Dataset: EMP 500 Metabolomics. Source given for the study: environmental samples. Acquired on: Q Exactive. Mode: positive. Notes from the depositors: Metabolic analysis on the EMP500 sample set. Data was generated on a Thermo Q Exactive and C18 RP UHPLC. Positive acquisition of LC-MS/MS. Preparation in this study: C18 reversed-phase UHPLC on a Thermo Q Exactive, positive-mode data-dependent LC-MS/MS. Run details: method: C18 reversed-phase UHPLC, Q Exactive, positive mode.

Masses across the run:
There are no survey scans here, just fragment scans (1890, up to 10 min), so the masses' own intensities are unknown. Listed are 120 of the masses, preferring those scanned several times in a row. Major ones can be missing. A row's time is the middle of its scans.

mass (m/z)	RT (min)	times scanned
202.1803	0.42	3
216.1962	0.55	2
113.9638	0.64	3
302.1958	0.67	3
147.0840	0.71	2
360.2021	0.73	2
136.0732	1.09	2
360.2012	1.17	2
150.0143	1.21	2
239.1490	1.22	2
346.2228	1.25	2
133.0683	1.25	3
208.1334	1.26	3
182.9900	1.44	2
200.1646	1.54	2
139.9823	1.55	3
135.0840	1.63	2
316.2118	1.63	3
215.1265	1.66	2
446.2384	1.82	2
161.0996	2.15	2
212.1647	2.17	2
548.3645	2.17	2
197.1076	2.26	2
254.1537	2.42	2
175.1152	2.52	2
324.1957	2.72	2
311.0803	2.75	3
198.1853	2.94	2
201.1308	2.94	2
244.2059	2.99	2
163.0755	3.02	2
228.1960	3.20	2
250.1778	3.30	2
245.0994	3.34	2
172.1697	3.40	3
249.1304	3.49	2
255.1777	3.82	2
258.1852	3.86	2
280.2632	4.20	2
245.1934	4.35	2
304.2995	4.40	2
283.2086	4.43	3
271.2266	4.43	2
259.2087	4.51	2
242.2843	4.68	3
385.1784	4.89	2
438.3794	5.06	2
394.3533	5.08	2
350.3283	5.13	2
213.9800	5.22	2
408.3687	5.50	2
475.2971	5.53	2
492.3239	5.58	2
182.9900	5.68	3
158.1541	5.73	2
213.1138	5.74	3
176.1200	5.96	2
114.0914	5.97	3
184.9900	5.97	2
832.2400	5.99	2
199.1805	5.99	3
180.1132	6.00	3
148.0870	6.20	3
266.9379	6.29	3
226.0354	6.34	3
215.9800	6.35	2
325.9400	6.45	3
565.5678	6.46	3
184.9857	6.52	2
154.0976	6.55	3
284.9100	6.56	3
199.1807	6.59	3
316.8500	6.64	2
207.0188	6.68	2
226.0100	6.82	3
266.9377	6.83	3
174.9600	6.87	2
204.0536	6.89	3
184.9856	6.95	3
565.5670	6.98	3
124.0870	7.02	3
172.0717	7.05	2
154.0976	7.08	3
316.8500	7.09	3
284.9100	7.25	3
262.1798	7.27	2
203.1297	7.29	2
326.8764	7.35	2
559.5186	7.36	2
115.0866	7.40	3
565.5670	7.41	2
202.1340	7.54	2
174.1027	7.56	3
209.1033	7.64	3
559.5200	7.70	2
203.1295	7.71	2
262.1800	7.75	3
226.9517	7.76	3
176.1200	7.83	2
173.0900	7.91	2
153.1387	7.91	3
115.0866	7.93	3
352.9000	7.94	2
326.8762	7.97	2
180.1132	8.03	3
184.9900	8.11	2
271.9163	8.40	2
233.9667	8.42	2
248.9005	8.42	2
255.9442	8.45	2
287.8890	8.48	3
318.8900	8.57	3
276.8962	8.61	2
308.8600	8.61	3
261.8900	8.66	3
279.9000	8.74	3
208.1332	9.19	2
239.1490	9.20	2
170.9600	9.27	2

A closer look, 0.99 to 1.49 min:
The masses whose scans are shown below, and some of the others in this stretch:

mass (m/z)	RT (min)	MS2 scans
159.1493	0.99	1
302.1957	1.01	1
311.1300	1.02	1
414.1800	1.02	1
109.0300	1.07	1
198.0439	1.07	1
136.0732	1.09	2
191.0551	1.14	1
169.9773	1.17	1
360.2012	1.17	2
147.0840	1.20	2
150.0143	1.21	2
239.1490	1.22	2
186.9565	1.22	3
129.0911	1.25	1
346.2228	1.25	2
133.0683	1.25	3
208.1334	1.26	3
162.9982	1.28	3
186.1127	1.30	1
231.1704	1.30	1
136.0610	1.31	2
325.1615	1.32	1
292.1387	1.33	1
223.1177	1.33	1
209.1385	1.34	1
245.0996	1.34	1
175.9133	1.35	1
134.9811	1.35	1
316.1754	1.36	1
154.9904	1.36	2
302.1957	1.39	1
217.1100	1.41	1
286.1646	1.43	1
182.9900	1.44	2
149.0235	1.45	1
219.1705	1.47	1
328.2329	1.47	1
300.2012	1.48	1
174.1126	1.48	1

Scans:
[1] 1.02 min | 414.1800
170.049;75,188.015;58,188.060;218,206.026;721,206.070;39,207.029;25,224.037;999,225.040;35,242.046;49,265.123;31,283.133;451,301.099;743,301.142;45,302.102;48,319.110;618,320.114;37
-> Candidate ion formulas, none certain: C16H34NO7P2+ 0.20. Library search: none.

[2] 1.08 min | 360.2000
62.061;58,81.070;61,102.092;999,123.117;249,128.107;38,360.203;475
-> Ion C17H30NO7+, likely [M+H]+ of C17H29NO7; structure open.
Chance of each structure for C17H29NO7 [M+H]+:
  13% CC1(C)CC(OC(=O)CC(CC(=O)O)C(=O)O)CC(C)(C)N1CCO (in silico)
  87% something else
Fragment ions:
  62.061 C2H8NO+
  81.070 C6H9+
  102.092 C5H12NO+
  123.117 C9H15+
  360.203 C17H30NO7+ (precursor)

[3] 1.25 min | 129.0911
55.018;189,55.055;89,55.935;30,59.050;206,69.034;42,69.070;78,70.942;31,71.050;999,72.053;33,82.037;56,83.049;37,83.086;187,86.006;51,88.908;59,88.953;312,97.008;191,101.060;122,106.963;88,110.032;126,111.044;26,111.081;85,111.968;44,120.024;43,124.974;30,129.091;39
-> Ion C7H13O2+, likely [M+H]+ of C7H12O2; structure open.
Fragment ions:
  55.018 C3H3O+ loss of C4H10O
  55.055 C4H7+ loss of C3H6O2
  59.050 C3H7O+ loss of C4H6O
  69.034 C4H5O+ loss of C3H8O
  69.070 C5H9+ loss of C2H4O2
  71.050 C4H7O+ loss of C3H6O
  83.086 C6H11+ loss of CH2O2
  101.060 C5H9O2+ loss of C2H4
  111.081 C7H11O+ loss of H2O
  129.091 C7H13O2+ (precursor)

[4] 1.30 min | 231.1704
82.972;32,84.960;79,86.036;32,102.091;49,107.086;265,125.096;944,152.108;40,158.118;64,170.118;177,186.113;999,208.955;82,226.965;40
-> Ion formula probably C11H23N2O3+.
Fragment ions:
  102.091 C5H12NO+ loss of C6H11NO2
  107.086 C8H11+
  125.096 C8H13O+ loss of C3H10N2O2
  158.118 C8H16NO2+ loss of C3H7NO
  170.118 C9H16NO2+ loss of C2H7NO
  186.113 C9H16NO3+ loss of C2H7N

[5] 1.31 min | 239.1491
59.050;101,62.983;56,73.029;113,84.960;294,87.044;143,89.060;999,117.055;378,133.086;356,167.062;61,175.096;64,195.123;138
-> Ion C10H23O6+, likely [M+H]+ of C10H22O6; structure open. Class: Organooxygen compounds.
Fragment ions:
  59.050 C3H7O+ loss of C7H16O5
  73.029 C3H5O2+
  87.044 C4H7O2+
  89.060 C4H9O2+ loss of C6H14O4
  117.055 C5H9O3+
  133.086 C6H13O3+ loss of C4H10O3
  175.096 C8H15O4+
  195.123 C8H19O5+ loss of C2H4O

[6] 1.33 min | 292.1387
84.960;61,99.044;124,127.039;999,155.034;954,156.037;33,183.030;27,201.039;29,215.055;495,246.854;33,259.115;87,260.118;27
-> Ion C12H22NO7+, likely [M+NH4]+ of C12H18O7; structure open.
Fragment ions:
  99.044 C5H7O2+ loss of C7H15NO5
  127.039 C6H7O3+ loss of C6H15NO4
  155.034 C7H7O4+
  215.055 C9H11O6+

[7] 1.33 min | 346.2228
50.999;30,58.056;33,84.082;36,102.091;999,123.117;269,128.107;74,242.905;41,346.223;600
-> Ion C17H32NO6+, likely [M+H]+ of C17H31NO6; structure open.
Chance of each structure for C17H31NO6 [M+H]+:
  16% CC1(C)CC(OC(=O)CCC(=O)OCCO)CC(C)(C)N1CCO (in silico)
  5% CC1(C)CC(OCCOC(=O)CCC(=O)O)CC(C)(C)N1CCO (in silico)
  79% something else
Fragment ions:
  102.091 C5H12NO+
  123.117 C9H15+
  128.107 C7H14NO+
  346.223 C17H32NO6+ (precursor)

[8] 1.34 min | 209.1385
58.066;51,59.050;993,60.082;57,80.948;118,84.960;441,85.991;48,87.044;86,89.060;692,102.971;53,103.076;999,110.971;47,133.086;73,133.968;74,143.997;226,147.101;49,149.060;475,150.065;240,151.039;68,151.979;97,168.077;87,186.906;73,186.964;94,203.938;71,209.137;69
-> Tentatively COCCOCCOCCOCCO (C9H20O5, [M+H]+). Class: Organooxygen compounds. This scan alone may not settle the call.
Chance of each structure for C9H20O5 [M+H]+:
  66% COCCOCCOCCOCCO
  34% something else
Fragment ions:
  59.050 C3H7O+ loss of C6H14O4
  87.044 C4H7O2+
  89.060 C4H9O2+ loss of C5H12O3
  103.076 C5H11O2+ loss of C4H10O3
  133.086 C6H13O3+ loss of C3H8O2
  209.137 C9H21O5+ (precursor)

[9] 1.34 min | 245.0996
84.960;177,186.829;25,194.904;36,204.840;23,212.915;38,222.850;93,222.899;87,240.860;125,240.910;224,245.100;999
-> Ion formula C9H18NaO6+; adduct and structure open. Another ion of the same compound would help confirm this.

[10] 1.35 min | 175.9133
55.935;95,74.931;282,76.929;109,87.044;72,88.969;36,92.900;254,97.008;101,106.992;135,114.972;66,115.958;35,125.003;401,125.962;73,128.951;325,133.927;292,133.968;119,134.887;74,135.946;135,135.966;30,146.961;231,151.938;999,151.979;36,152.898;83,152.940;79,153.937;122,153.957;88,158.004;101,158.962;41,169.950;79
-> Reads as inorganic or metal-containing ion.

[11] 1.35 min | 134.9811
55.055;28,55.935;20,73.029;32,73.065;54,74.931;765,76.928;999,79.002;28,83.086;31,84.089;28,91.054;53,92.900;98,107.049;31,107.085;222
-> Reads as inorganic or metal-containing ion.

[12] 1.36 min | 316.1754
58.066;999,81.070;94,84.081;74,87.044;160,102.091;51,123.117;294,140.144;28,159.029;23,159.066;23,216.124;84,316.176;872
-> A weak lead: CAR 8:2;O2, C15H25NO6, [M+H]+. This scan alone may not settle the call.
Fragment ions:
  58.066 C3H8N+
  81.070 C6H9+
  84.081 C5H10N+
  87.044 C4H7O2+
  102.091 C5H12NO+
  123.117 C9H15+ loss of C6H11NO6
  216.124 C10H18NO4+ loss of C5H8O2
  316.176 C15H26NO6+ (precursor)

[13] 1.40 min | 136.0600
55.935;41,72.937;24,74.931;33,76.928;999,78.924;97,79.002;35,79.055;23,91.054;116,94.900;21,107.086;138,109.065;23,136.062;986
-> Ion formula probably C4H10NO4+. May be an in-source fragment.

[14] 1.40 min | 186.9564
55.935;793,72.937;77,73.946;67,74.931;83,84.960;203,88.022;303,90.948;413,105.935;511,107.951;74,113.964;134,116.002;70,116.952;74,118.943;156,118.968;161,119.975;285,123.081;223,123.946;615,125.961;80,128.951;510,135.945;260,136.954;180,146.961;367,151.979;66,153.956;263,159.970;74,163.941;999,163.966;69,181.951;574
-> Reads as inorganic or metal-containing ion.

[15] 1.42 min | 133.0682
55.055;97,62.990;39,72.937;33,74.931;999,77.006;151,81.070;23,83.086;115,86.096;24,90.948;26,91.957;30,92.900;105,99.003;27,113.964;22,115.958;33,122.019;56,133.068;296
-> Ion formula C6H13OS+; adduct and structure open. This scan alone may not settle the call. Much of the strong signal is not assigned to this ion.

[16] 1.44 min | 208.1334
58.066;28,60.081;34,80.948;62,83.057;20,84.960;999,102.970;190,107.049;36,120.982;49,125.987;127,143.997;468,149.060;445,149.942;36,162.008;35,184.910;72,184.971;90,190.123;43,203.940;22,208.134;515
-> Ion formula probably C12H18NO2+. Much of the strong signal is not assigned to this ion.

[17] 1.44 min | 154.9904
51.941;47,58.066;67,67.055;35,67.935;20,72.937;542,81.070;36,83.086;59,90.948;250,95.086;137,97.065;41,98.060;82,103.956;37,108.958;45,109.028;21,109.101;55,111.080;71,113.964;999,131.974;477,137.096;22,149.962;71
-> Reads as inorganic or metal-containing ion.

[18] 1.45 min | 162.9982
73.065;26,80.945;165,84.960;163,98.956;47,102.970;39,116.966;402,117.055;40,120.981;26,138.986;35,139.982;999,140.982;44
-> Reads as inorganic or metal-containing ion.

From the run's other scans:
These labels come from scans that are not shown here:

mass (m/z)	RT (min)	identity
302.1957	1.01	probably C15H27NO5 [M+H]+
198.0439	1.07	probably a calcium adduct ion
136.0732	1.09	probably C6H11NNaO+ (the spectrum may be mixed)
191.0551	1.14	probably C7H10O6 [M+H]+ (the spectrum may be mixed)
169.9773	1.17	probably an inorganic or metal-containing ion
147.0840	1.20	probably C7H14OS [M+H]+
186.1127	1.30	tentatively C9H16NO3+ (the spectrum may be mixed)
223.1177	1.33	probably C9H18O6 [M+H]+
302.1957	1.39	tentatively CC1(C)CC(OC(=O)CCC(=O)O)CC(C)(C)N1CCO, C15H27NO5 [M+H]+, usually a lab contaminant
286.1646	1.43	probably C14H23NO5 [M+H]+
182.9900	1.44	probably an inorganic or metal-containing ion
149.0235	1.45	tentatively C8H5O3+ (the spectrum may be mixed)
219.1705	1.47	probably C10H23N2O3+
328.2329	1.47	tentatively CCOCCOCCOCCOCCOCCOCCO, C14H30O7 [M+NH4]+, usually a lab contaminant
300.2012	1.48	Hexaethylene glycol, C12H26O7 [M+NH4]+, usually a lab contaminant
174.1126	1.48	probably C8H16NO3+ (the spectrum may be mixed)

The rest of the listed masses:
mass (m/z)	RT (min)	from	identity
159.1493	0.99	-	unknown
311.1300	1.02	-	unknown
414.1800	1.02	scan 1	unknown
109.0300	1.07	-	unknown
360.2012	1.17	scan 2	probably C17H29NO7 [M+H]+
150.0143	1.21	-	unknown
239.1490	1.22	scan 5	probably C10H22O6 [M+H]+
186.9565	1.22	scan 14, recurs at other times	probably an inorganic or metal-containing ion (perhaps background, or a peak's tail)
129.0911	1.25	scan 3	probably C7H12O2 [M+H]+
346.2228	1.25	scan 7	probably C17H31NO6 [M+H]+
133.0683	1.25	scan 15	probably C6H13OS+ (the spectrum may be mixed)
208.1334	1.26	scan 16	tentatively C12H18NO2+ (the spectrum may be mixed)
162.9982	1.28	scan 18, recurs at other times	probably an inorganic or metal-containing ion (perhaps background, or a peak's tail)
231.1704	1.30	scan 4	tentatively C11H23N2O3+
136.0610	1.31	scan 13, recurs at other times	tentatively C4H10NO4+ (perhaps background, or a peak's tail)
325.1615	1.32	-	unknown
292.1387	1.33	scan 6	probably C12H18O7 [M+NH4]+
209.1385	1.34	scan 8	tentatively COCCOCCOCCOCCO, C9H20O5 [M+H]+, usually a lab contaminant
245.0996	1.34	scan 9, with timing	probably [M+Na]+ of the molecule that gives 223.1177 (C9H18O6)
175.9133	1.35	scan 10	probably an inorganic or metal-containing ion
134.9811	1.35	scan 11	probably an inorganic or metal-containing ion
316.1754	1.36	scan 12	tentatively CAR 8:2;O2, C15H25NO6 [M+H]+
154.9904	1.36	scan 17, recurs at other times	probably an inorganic or metal-containing ion (perhaps background, or a peak's tail)
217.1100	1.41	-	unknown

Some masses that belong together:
- At 1.33 min, 2 masses probably come from one molecule, C9H18O6: 223.1177 [M+H]+ and 245.0996 [M+Na]+.